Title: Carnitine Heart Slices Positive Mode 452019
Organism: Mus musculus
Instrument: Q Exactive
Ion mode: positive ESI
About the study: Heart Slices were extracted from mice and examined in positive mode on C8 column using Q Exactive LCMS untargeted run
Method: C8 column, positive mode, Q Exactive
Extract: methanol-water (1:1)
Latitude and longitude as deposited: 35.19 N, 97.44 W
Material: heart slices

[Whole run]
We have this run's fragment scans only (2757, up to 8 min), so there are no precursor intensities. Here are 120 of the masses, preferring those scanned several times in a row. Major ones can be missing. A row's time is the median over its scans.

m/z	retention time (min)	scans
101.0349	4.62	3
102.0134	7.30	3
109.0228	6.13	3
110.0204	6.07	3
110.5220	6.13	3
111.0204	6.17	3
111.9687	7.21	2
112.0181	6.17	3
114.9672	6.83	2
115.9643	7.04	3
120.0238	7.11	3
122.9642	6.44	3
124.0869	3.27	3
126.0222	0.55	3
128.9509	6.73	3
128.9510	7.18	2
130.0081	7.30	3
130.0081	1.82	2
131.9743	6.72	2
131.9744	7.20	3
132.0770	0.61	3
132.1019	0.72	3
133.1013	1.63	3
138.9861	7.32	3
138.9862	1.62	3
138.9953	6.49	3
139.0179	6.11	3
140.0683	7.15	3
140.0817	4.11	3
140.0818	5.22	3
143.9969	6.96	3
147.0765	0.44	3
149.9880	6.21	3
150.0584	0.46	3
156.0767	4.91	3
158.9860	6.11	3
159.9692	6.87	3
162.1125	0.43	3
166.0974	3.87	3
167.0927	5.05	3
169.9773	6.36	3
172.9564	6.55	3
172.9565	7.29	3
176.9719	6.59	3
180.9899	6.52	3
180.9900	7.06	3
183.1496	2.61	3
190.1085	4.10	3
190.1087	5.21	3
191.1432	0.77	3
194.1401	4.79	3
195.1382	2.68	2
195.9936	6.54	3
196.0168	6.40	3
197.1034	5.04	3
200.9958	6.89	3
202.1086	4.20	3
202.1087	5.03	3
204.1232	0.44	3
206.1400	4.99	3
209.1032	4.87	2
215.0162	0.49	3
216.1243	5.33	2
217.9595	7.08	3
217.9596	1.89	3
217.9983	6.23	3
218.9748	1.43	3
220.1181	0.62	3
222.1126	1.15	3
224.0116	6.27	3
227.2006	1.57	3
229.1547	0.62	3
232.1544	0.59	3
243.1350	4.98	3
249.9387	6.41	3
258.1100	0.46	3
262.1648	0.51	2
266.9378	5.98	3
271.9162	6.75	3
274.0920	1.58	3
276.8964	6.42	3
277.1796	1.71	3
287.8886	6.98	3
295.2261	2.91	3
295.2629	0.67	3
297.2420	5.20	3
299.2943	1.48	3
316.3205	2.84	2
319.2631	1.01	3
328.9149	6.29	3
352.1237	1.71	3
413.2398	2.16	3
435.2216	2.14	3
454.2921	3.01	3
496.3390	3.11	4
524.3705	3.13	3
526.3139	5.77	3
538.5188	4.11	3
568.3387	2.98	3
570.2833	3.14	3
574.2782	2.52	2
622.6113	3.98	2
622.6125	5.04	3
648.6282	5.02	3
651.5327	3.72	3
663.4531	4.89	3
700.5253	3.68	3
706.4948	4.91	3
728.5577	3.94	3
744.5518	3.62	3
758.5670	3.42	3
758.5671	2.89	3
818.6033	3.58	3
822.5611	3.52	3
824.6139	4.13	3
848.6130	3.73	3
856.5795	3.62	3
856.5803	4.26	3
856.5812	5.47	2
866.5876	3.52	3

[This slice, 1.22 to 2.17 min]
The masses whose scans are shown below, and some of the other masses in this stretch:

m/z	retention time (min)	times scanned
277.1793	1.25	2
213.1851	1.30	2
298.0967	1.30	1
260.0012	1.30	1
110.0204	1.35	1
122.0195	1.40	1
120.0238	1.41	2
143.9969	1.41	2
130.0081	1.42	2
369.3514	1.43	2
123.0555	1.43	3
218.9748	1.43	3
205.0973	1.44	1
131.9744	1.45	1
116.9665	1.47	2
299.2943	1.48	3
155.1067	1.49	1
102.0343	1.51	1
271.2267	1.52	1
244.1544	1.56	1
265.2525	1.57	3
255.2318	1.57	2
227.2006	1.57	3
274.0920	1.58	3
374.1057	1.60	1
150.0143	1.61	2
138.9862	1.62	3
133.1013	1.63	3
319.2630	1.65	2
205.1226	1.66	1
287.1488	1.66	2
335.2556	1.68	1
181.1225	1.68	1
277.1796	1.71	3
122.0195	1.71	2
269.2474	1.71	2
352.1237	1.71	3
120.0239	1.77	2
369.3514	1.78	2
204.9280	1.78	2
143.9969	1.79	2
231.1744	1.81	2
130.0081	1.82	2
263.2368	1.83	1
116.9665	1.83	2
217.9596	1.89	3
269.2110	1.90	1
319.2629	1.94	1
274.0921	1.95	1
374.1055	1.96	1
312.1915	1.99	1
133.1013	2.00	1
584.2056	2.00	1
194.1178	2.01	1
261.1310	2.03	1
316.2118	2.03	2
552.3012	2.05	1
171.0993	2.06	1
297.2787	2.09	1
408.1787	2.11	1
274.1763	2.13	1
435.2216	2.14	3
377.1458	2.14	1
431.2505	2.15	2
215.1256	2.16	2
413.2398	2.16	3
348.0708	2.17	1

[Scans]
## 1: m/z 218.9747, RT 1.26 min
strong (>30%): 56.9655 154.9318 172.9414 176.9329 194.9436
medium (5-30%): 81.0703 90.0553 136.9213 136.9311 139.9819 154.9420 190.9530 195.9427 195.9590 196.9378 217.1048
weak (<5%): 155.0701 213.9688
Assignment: Likely inorganic or metal-containing ion. (p = 0.80)

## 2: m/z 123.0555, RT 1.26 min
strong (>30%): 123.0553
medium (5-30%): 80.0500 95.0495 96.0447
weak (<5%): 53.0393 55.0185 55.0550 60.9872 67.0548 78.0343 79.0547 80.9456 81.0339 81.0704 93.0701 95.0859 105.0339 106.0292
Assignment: [M+H]+ of C6H6N2O; a weak lead is Nicotinamide, NC(=O)c1cccnc1 or something close to it. (p = 0.66). Likely class: Pyridines and derivatives.
Peak formulas, by exact mass: m/z 123.0553 C6H7N2O+ precursor; m/z 106.0292 C6H4NO+ (loss of NH3); m/z 96.0447 C5H6NO+ (loss of HCN); m/z 81.0339 C5H5O+ (loss of CH2N2); m/z 80.0500 C5H6N+ (loss of HNCO); m/z 78.0343 C5H4N+ (loss of CH3NO); m/z 67.0548 C5H7+ (loss of CN2O); m/z 55.0550 C4H7+ (loss of C2N2O); m/z 55.0185 C3H3O+ (loss of C3H4N2); m/z 53.0393 C4H5+ (loss of C2H2N2O)
Possible structures for C6H6N2O [M+H]+ (probability): Nicotinamide, NC(=O)c1cccnc1 0.42; something else 0.58

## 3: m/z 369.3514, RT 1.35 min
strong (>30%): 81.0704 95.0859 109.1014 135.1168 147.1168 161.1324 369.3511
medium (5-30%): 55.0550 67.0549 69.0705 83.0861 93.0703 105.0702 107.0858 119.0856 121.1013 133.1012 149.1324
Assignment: Ion formula C27H45+; adduct and structure open. (p = 1.00). Likely class: Steroids and steroid derivatives.
Peak formulas, by exact mass: m/z 369.3511 C27H45+ precursor; m/z 161.1324 C12H17+; m/z 149.1324 C11H17+; m/z 147.1168 C11H15+; m/z 135.1168 C10H15+; m/z 133.1012 C10H13+; m/z 121.1013 C9H13+; m/z 119.0856 C9H11+; m/z 109.1014 C8H13+; m/z 107.0858 C8H11+; m/z 105.0702 C8H9+; m/z 95.0859 C7H11+; m/z 93.0703 C7H9+; m/z 83.0861 C6H11+; m/z 81.0704 C6H9+; m/z 69.0705 C5H9+; m/z 67.0549 C5H7+; m/z 55.0550 C4H7+

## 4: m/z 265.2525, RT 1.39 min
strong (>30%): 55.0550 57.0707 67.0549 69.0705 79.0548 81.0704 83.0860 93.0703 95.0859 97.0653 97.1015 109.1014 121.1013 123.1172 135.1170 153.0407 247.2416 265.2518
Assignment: Ion formula C18H33O+; adduct and structure open. (p = 1.00). Likely class: Fatty Acyls.
Peak formulas, by exact mass: m/z 265.2518 C18H33O+ precursor; m/z 247.2416 C18H31+ (loss of H2O); m/z 135.1170 C10H15+; m/z 123.1172 C9H15+; m/z 121.1013 C9H13+; m/z 109.1014 C8H13+; m/z 97.1015 C7H13+; m/z 97.0653 C6H9O+; m/z 95.0859 C7H11+; m/z 93.0703 C7H9+; m/z 83.0860 C6H11+; m/z 81.0704 C6H9+; m/z 79.0548 C6H7+; m/z 69.0705 C5H9+; m/z 67.0549 C5H7+; m/z 57.0707 C4H9+; m/z 55.0550 C4H7+

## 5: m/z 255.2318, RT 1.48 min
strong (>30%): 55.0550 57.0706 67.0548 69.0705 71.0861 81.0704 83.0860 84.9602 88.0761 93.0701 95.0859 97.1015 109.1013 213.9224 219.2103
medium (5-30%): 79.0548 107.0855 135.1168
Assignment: Ion formula C16H31O2+; adduct and structure open. (p = 1.00).
Peak formulas, by exact mass: m/z 219.2103 C16H27+ (loss of 2 H2O); m/z 135.1168 C10H15+; m/z 109.1013 C8H13+; m/z 107.0855 C8H11+; m/z 97.1015 C7H13+; m/z 95.0859 C7H11+; m/z 93.0701 C7H9+; m/z 83.0860 C6H11+; m/z 81.0704 C6H9+; m/z 79.0548 C6H7+; m/z 71.0861 C5H11+; m/z 69.0705 C5H9+; m/z 67.0548 C5H7+; m/z 57.0706 C4H9+; m/z 55.0550 C4H7+

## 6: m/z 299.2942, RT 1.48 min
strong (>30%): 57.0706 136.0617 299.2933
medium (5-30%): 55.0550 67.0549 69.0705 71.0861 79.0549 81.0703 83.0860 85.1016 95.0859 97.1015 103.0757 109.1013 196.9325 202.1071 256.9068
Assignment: Low-mass fragments fit 103.0757 C5H11O2+, 97.1015 C7H13+, 95.0859 C7H11+, 85.1016 C6H13+, 83.0860 C6H11+, 81.0703 C6H9+, 79.0549 C6H7+, 71.0861 C5H11+, 69.0705 C5H9+, 67.0549 C5H7+, 57.0706 C4H9+, 55.0550 C4H7+. No confident formula. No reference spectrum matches.

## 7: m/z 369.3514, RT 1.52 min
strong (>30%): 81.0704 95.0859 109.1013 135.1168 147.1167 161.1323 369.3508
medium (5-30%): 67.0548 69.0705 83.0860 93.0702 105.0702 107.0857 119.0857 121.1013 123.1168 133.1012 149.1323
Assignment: Ion formula C27H45+; adduct and structure open. (p = 1.00).
Peak formulas, by exact mass: m/z 369.3508 C27H45+ precursor; m/z 161.1323 C12H17+; m/z 149.1323 C11H17+; m/z 147.1167 C11H15+; m/z 135.1168 C10H15+; m/z 133.1012 C10H13+; m/z 123.1168 C9H15+; m/z 121.1013 C9H13+; m/z 119.0857 C9H11+; m/z 109.1013 C8H13+; m/z 107.0857 C8H11+; m/z 105.0702 C8H9+; m/z 95.0859 C7H11+; m/z 93.0702 C7H9+; m/z 83.0860 C6H11+; m/z 81.0704 C6H9+; m/z 69.0705 C5H9+; m/z 67.0548 C5H7+

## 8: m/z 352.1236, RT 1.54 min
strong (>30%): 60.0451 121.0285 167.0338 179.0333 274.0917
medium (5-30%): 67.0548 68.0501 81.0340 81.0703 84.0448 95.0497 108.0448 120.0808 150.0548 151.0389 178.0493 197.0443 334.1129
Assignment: Level 3: related to the [M+H]+ ion of Aceneuramic acid, CC(=O)NC(C(O)CC(=O)C(=O)O)C(O)C(O)C(O)CO, with +C2H2O (+42.0106 Da). So [M+H]+ of C13H21NO10. The link is tentative.
Peak formulas, by exact mass: m/z 334.1129 C13H20NO9+ (loss of H2O); m/z 274.0917 C11H16NO7+ (loss of C2H6O3); m/z 167.0338 C8H7O4+; m/z 151.0389 C8H7O3+; m/z 150.0548 C8H8NO2+; m/z 121.0285 C7H5O2+; m/z 108.0448 C6H6NO+; m/z 95.0497 C6H7O+; m/z 84.0448 C4H6NO+; m/z 81.0340 C5H5O+; m/z 68.0501 C4H6N+; m/z 67.0548 C5H7+; m/z 60.0451 C2H6NO+

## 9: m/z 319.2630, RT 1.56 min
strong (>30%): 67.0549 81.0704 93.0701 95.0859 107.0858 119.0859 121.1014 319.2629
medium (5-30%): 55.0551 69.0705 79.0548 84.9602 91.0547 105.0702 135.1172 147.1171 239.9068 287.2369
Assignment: Tentatively the lipid FA 20:3;O methyl ester (C21H36O3, [M+H-H2O]+). (p = 0.71).
Peak formulas, by exact mass: m/z 319.2629 C21H35O2+ precursor; m/z 287.2369 C20H31O+ (loss of CH4O); m/z 147.1171 C11H15+; m/z 135.1172 C10H15+; m/z 121.1014 C9H13+; m/z 119.0859 C9H11+; m/z 107.0858 C8H11+; m/z 105.0702 C8H9+; m/z 95.0859 C7H11+; m/z 93.0701 C7H9+; m/z 91.0547 C7H7+; m/z 81.0704 C6H9+; m/z 79.0548 C6H7+; m/z 69.0705 C5H9+; m/z 67.0549 C5H7+; m/z 55.0551 C4H7+

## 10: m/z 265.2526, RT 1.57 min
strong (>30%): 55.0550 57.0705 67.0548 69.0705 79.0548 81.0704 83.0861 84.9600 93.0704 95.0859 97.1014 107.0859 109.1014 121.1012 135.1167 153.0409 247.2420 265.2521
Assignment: Ion formula C18H33O+; adduct and structure open. (p = 1.00).
Peak formulas, by exact mass: m/z 265.2521 C18H33O+ precursor; m/z 247.2420 C18H31+ (loss of H2O); m/z 135.1167 C10H15+; m/z 121.1012 C9H13+; m/z 109.1014 C8H13+; m/z 107.0859 C8H11+; m/z 97.1014 C7H13+; m/z 95.0859 C7H11+; m/z 93.0704 C7H9+; m/z 83.0861 C6H11+; m/z 81.0704 C6H9+; m/z 79.0548 C6H7+; m/z 69.0705 C5H9+; m/z 67.0548 C5H7+; m/z 57.0705 C4H9+; m/z 55.0550 C4H7+

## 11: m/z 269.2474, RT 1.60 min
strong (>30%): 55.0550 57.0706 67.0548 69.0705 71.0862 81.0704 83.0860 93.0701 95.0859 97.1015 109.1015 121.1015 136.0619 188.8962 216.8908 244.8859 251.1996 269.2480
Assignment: Ion formula C17H33O2+; adduct and structure open. (p = 0.92).
Peak formulas, by exact mass: m/z 269.2480 C17H33O2+ precursor; m/z 121.1015 C9H13+; m/z 109.1015 C8H13+; m/z 97.1015 C7H13+; m/z 95.0859 C7H11+; m/z 93.0701 C7H9+; m/z 83.0860 C6H11+; m/z 81.0704 C6H9+; m/z 71.0862 C5H11+; m/z 69.0705 C5H9+; m/z 67.0548 C5H7+; m/z 57.0706 C4H9+; m/z 55.0550 C4H7+

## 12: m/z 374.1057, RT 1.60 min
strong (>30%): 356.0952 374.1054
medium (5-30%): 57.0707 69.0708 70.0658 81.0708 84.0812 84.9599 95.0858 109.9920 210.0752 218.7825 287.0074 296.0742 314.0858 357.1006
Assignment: Tentative composition C13H21NNaO10+. (p = 0.74).
Peak formulas, by exact mass: m/z 374.1054 C13H21NNaO10+ precursor; m/z 356.0952 C13H19NNaO9+ (loss of H2O); m/z 314.0858 C11H17NNaO8+ (loss of C2H4O2); m/z 296.0742 C11H15NNaO7+ (loss of C2H6O3); m/z 210.0752 C8H13NNaO4+; m/z 95.0858 C7H11+; m/z 84.0812 C5H10N+; m/z 81.0708 C6H9+; m/z 70.0658 C4H8N+; m/z 69.0708 C5H9+; m/z 57.0707 C4H9+

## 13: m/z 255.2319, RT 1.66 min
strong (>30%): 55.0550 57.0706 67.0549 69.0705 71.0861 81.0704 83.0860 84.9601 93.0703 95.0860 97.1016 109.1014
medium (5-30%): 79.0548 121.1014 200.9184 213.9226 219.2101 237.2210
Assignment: Ion formula C16H31O2+; adduct and structure open. (p = 1.00).
Peak formulas, by exact mass: m/z 237.2210 C16H29O+ (loss of H2O); m/z 121.1014 C9H13+; m/z 109.1014 C8H13+; m/z 97.1016 C7H13+; m/z 95.0860 C7H11+; m/z 93.0703 C7H9+; m/z 83.0860 C6H11+; m/z 81.0704 C6H9+; m/z 79.0548 C6H7+; m/z 71.0861 C5H11+; m/z 69.0705 C5H9+; m/z 67.0549 C5H7+; m/z 57.0706 C4H9+; m/z 55.0550 C4H7+

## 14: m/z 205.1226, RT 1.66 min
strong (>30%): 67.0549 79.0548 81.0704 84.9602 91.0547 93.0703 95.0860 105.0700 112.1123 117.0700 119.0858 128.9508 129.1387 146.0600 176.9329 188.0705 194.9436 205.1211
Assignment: Low-mass fragments fit 129.1387 C7H17N2+, 119.0858 C9H11+, 117.0700 C9H9+, 112.1123 C7H14N+, 105.0700 C8H9+, 95.0860 C7H11+, 93.0703 C7H9+, 91.0547 C7H7+, 81.0704 C6H9+, 79.0548 C6H7+, 67.0549 C5H7+. Possible markers: 91.0547 (benzyl or tropylium). No confident formula. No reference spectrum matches.

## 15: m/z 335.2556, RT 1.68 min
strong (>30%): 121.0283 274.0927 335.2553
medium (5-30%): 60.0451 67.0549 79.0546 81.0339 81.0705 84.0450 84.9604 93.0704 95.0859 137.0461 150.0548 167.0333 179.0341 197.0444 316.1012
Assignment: Tentative composition C19H36NaO3+. This ion alone may not settle the call.

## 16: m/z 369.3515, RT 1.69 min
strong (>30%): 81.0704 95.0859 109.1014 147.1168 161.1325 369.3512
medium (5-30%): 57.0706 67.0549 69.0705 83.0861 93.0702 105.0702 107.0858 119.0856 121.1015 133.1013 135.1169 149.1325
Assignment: Ion formula C27H45+; adduct and structure open. (p = 1.00). Likely class: Steroids and steroid derivatives.
Peak formulas, by exact mass: m/z 369.3512 C27H45+ precursor; m/z 161.1325 C12H17+; m/z 149.1325 C11H17+; m/z 147.1168 C11H15+; m/z 135.1169 C10H15+; m/z 133.1013 C10H13+; m/z 121.1015 C9H13+; m/z 119.0856 C9H11+; m/z 109.1014 C8H13+; m/z 107.0858 C8H11+; m/z 105.0702 C8H9+; m/z 95.0859 C7H11+; m/z 93.0702 C7H9+; m/z 83.0861 C6H11+; m/z 81.0704 C6H9+; m/z 69.0705 C5H9+; m/z 67.0549 C5H7+; m/z 57.0706 C4H9+

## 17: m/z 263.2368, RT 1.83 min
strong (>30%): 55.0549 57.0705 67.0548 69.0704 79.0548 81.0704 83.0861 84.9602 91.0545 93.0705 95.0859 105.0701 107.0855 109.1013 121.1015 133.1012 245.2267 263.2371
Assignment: Ion formula C18H31O+; adduct and structure open. (p = 1.00). Likely class: Fatty Acyls.
Peak formulas, by exact mass: m/z 263.2371 C18H31O+ precursor; m/z 245.2267 C18H29+ (loss of H2O); m/z 133.1012 C10H13+; m/z 121.1015 C9H13+; m/z 109.1013 C8H13+; m/z 107.0855 C8H11+; m/z 105.0701 C8H9+; m/z 95.0859 C7H11+; m/z 93.0705 C7H9+; m/z 91.0545 C7H7+; m/z 83.0861 C6H11+; m/z 81.0704 C6H9+; m/z 79.0548 C6H7+; m/z 69.0704 C5H9+; m/z 67.0548 C5H7+; m/z 57.0705 C4H9+; m/z 55.0549 C4H7+

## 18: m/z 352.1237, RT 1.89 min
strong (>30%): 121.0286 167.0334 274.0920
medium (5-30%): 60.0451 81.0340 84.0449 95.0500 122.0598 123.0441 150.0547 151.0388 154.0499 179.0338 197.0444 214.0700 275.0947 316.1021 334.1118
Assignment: Likely formula C13H21NO10 ([M+H]+, ion C13H22NO10+). (p = 0.94). Likely class: Organooxygen compounds.
Peak formulas, by exact mass: m/z 316.1021 C13H18NO8+ (loss of 2 H2O); m/z 274.0920 C11H16NO7+ (loss of C2H6O3); m/z 179.0338 C9H7O4+; m/z 167.0334 C8H7O4+; m/z 154.0499 C7H8NO3+; m/z 151.0388 C8H7O3+; m/z 150.0547 C8H8NO2+; m/z 123.0441 C7H7O2+; m/z 122.0598 C7H8NO+; m/z 121.0286 C7H5O2+; m/z 95.0500 C6H7O+; m/z 84.0449 C4H6NO+; m/z 81.0340 C5H5O+; m/z 60.0451 C2H6NO+
Possible structures for C13H21NO10 [M+H]+ (probability): N-Acetyl-9-O-acetylneuraminic acid, CC(=O)NC1C(O)CC(O)(C(=O)O)OC1C(O)C(O)COC(C)=O 0.28; CC(=O)NC1C(OC(C)=O)CC(O)(C(=O)O)OC1C(O)C(O)CO 0.12; 7-O-Acetyl-N-acetylneuraminic acid, CC(=O)NC1C(O)CC(O)(C(=O)O)OC1C(OC(C)=O)C(O)CO 0.07; CC(=O)NC1C(O)CC(OC(C)=O)(C(=O)O)OC1C(O)C(O)CO 0.04; CC(=O)N(C(C)=O)C1C(O)CC(O)(C(=O)O)OC1C(O)C(O)CO 0.03; something else 0.46

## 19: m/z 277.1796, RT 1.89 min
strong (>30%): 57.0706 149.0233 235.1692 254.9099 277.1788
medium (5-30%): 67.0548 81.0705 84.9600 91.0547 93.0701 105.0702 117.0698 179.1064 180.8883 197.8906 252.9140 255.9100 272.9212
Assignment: Neutral losses: C2H2O to 235.1692. Low-mass fragments fit 117.0698 C9H9+, 105.0702 C8H9+, 93.0701 C7H9+, 91.0547 C7H7+, 81.0705 C6H9+, 67.0548 C5H7+, 57.0706 C4H9+. Possible markers: 91.0547 (benzyl or tropylium). No confident formula. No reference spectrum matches.

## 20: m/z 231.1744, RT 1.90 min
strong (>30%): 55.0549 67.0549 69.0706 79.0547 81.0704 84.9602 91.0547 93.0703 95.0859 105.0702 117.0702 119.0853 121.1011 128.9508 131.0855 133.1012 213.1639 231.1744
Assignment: Tentative composition C16H23O+. This spectrum alone may not be enough to confirm it. (p = 0.84).
Peak formulas, by exact mass: m/z 231.1744 C16H23O+ precursor; m/z 213.1639 C16H21+ (loss of H2O); m/z 133.1012 C10H13+ (loss of C6H10O); m/z 131.0855 C10H11+; m/z 121.1011 C9H13+; m/z 119.0853 C9H11+; m/z 117.0702 C9H9+; m/z 105.0702 C8H9+; m/z 95.0859 C7H11+; m/z 93.0703 C7H9+; m/z 91.0547 C7H7+; m/z 81.0704 C6H9+; m/z 79.0547 C6H7+; m/z 69.0706 C5H9+; m/z 67.0549 C5H7+; m/z 55.0549 C4H7+

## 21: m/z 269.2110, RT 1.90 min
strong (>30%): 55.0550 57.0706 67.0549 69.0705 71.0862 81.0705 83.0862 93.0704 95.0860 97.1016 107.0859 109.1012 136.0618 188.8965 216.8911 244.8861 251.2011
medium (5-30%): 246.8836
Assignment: Ion formula C16H29O3+; adduct and structure open. (p = 0.97).
Peak formulas, by exact mass: m/z 251.2011 C16H27O2+ (loss of H2O); m/z 109.1012 C8H13+; m/z 107.0859 C8H11+; m/z 97.1016 C7H13+; m/z 95.0860 C7H11+; m/z 93.0704 C7H9+; m/z 83.0862 C6H11+; m/z 81.0705 C6H9+; m/z 71.0862 C5H11+; m/z 69.0705 C5H9+; m/z 67.0549 C5H7+; m/z 57.0706 C4H9+; m/z 55.0550 C4H7+

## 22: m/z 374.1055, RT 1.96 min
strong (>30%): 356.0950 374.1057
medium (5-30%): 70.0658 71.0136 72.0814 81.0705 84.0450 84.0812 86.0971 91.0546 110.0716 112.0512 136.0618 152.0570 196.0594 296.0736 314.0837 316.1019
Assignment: Likely formula C13H21NO10 ([M+Na]+, ion C13H21NNaO10+). (p = 0.91).
Peak formulas, by exact mass: m/z 374.1057 C13H21NNaO10+ precursor; m/z 356.0950 C13H19NNaO9+ (loss of H2O); m/z 316.1019 C11H19NNaO8+ (loss of C2H2O2); m/z 296.0736 C11H15NNaO7+ (loss of C2H6O3); m/z 196.0594 C7H11NNaO4+; m/z 136.0618 C4H10NO4+; m/z 91.0546 C7H7+; m/z 86.0971 C5H12N+; m/z 84.0812 C5H10N+; m/z 84.0450 C4H6NO+; m/z 81.0705 C6H9+; m/z 72.0814 C4H10N+; m/z 71.0136 C3H3O2+; m/z 70.0658 C4H8N+
Possible structures for C13H21NO10 [M+Na]+ (probability): N-Acetyl-9-O-acetylneuraminic acid, CC(=O)NC1C(O)CC(O)(C(=O)O)OC1C(O)C(O)COC(C)=O 0.16; CC(=O)NC1C(OC(C)=O)CC(O)(C(=O)O)OC1C(O)C(O)CO 0.14; 7-O-Acetyl-N-acetylneuraminic acid, CC(=O)NC1C(O)CC(O)(C(=O)O)OC1C(OC(C)=O)C(O)CO 0.07; CC(=O)NC1C(O)CC(O)(C(=O)O)OC1C(O)C(CO)OC(C)=O 0.04; something else 0.59

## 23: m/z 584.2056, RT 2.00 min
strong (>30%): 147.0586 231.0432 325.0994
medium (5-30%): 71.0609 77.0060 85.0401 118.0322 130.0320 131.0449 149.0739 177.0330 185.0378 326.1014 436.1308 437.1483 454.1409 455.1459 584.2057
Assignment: Likely formula C21H37N5O10S2 ([M+H]+, ion C21H38N5O10S2+). (p = 0.93).
Peak formulas, by exact mass: m/z 584.2057 C21H38N5O10S2+ precursor; m/z 454.1409 C18H24N5O7S+; m/z 185.0378 C7H9N2O2S+; m/z 149.0739 C5H13N2OS+; m/z 147.0586 C5H11N2OS+; m/z 131.0449 C4H7N2O3+; m/z 130.0320 C5H8NOS+; m/z 118.0322 C4H8NOS+; m/z 85.0401 C3H5N2O+; m/z 77.0060 C2H5OS+; m/z 71.0609 C3H7N2+
Possible structures for C21H37N5O10S2 [M+H]+ (probability): CC(C)(CO)C(O)C(=O)NCCC(=O)NCCSSCC(NC(=O)CCC(N)C(=O)O)C(=O)NCC(=O)O (in silico) 0.23; something else 0.77

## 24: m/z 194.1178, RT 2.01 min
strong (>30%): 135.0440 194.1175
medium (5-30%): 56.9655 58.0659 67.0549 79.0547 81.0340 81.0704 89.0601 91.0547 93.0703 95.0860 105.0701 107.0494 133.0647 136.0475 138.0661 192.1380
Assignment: Ion formula C11H16NO2+; adduct and structure open. (p = 0.95).
Peak formulas, by exact mass: m/z 194.1175 C11H16NO2+ precursor; m/z 135.0440 C8H7O2+ (loss of C3H9N); m/z 133.0647 C9H9O+ (loss of C2H7NO); m/z 107.0494 C7H7O+ (loss of C4H9NO); m/z 105.0701 C8H9+ (loss of C3H7NO2); m/z 95.0860 C7H11+ (loss of C4H5NO2); m/z 93.0703 C7H9+; m/z 91.0547 C7H7+; m/z 81.0704 C6H9+; m/z 81.0340 C5H5O+; m/z 79.0547 C6H7+; m/z 67.0549 C5H7+; m/z 58.0659 C3H8N+

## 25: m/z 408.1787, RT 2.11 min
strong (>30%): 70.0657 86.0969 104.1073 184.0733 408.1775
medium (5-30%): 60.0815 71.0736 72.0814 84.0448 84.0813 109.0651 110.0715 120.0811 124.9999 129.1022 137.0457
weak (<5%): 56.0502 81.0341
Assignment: Best formula C17H22FN7O4 as [M+H]+; not identified further.
Peak formulas, by exact mass: m/z 408.1775 C17H23FN7O4+ precursor; m/z 137.0457 C5H5N4O+; m/z 129.1022 C6H13N2O+; m/z 120.0811 C8H10N+; m/z 110.0715 C5H8N3+; m/z 109.0651 C7H9O+; m/z 104.1073 C5H14NO+; m/z 86.0969 C5H12N+; m/z 84.0813 C5H10N+; m/z 84.0448 C4H6NO+; m/z 72.0814 C4H10N+; m/z 70.0657 C4H8N+; m/z 60.0815 C3H10N+; m/z 56.0502 C3H6N+

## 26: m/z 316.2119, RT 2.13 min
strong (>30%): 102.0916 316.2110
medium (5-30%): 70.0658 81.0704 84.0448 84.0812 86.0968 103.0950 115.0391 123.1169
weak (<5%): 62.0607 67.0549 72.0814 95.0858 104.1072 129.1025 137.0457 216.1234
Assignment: Likely formula C16H29NO5 ([M+H]+, ion C16H30NO5+). (p = 0.93).
Peak formulas, by exact mass: m/z 316.2110 C16H30NO5+ precursor; m/z 123.1169 C9H15+; m/z 115.0391 C5H7O3+; m/z 102.0916 C5H12NO+; m/z 86.0968 C5H12N+; m/z 84.0812 C5H10N+; m/z 84.0448 C4H6NO+; m/z 81.0704 C6H9+; m/z 72.0814 C4H10N+; m/z 70.0658 C4H8N+; m/z 62.0607 C2H8NO+
Possible structures for C16H29NO5 [M+H]+ (probability): COC(=O)CCC(=O)OCCN1C(C)(C)CC(O)CC1(C)C 0.10; CC1(C)CC(OC(=O)CCCC(=O)O)CC(C)(C)N1CCO (in silico) 0.04; COC(=O)CCC(=O)OC1CC(C)(C)N(CCO)C(C)(C)C1 (in silico) 0.04; something else 0.82

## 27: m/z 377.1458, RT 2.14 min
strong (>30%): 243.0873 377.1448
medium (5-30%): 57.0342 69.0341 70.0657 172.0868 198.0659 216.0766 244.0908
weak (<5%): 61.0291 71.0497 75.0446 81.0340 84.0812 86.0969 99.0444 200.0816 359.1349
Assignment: [M+H]+, C17H20N4O6, Cc1cc2nc3c(O)nc(=O)nc-3n(CC(O)C(O)C(O)CO)c2cc1C, Riboflavin [level 2] Isomers are not excluded. (Pteridines and derivatives).
Peak formulas, by exact mass: m/z 377.1448 C17H21N4O6+ precursor; m/z 359.1349 C17H19N4O5+ (loss of H2O); m/z 216.0766 C11H10N3O2+; m/z 200.0816 C11H10N3O+; m/z 198.0659 C11H8N3O+; m/z 172.0868 C10H10N3+; m/z 99.0444 C5H7O2+; m/z 81.0340 C5H5O+; m/z 75.0446 C3H7O2+; m/z 71.0497 C4H7O+; m/z 69.0341 C4H5O+; m/z 61.0291 C2H5O2+; m/z 57.0342 C3H5O+

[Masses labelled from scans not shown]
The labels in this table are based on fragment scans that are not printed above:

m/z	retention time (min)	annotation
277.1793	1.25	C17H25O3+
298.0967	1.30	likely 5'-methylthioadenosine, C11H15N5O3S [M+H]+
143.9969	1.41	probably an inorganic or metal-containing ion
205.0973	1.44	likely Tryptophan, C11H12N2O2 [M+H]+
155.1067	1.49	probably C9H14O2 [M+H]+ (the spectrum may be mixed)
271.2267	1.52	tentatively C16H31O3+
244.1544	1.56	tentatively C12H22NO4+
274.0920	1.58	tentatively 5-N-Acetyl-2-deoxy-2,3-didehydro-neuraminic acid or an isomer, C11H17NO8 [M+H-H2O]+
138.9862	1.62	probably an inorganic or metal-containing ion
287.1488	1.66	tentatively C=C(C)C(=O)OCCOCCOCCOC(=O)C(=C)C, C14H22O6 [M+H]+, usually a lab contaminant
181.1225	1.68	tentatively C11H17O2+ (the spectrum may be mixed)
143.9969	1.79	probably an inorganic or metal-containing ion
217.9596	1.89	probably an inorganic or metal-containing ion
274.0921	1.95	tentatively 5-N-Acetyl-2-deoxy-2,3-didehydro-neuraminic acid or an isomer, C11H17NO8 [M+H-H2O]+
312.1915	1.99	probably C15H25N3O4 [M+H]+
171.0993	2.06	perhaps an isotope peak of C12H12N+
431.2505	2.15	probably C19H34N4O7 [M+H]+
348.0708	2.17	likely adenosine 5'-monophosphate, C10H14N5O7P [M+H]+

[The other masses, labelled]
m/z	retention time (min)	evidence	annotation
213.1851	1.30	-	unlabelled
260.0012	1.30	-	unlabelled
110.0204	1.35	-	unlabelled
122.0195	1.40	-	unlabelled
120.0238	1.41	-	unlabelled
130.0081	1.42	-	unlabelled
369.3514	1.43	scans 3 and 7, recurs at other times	C27H45+ (perhaps background, or a peak's tail)
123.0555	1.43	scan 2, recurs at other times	tentatively Nicotinamide or an isomer, C6H6N2O [M+H]+ (perhaps background, or a peak's tail)
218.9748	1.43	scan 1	probably an inorganic or metal-containing ion
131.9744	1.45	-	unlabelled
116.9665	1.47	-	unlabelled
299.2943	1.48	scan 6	unlabelled
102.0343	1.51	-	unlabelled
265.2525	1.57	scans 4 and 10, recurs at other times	C18H33O+ (perhaps background, or a peak's tail)
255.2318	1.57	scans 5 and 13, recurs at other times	C16H31O2+ (perhaps background, or a peak's tail)
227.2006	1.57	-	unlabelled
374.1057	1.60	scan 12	tentatively C13H21NNaO10+
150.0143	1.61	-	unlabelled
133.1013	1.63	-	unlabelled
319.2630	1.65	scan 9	tentatively FA 20:3;O methyl ester, C21H36O3 [M+H-H2O]+
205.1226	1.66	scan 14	unlabelled
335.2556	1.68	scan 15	tentatively C19H36NaO3+
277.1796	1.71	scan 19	unlabelled
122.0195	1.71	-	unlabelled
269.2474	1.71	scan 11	C17H33O2+
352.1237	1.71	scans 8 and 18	probably C13H21NO10 [M+H]+
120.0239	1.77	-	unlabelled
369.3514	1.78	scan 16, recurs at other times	C27H45+ (perhaps background, or a peak's tail)
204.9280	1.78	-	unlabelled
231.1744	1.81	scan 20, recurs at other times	tentatively C16H23O+ (perhaps background, or a peak's tail)
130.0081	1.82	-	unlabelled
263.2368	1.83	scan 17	C18H31O+
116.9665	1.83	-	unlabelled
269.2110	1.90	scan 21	C16H29O3+
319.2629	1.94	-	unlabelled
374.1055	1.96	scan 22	probably C13H21NO10 [M+Na]+
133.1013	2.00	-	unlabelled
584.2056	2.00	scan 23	probably C21H37N5O10S2 [M+H]+
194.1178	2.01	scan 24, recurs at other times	C11H16NO2+ (perhaps background, or a peak's tail)
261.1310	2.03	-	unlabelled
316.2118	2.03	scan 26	probably C16H29NO5 [M+H]+
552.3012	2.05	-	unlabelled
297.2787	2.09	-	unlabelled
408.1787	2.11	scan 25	probably C17H22FN7O4 [M+H]+
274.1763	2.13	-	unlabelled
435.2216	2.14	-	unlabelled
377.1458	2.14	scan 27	putatively Riboflavin, C17H20N4O6 [M+H]+
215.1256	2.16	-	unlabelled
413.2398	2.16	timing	probably [M+H-H2O]+ of the molecule that gives 431.2505 (C19H34N4O7)

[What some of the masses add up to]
- At 2.15 min, 2 masses probably come from one molecule, C19H34N4O7: 431.2505 [M+H]+ and 413.2398 [M+H-H2O]+.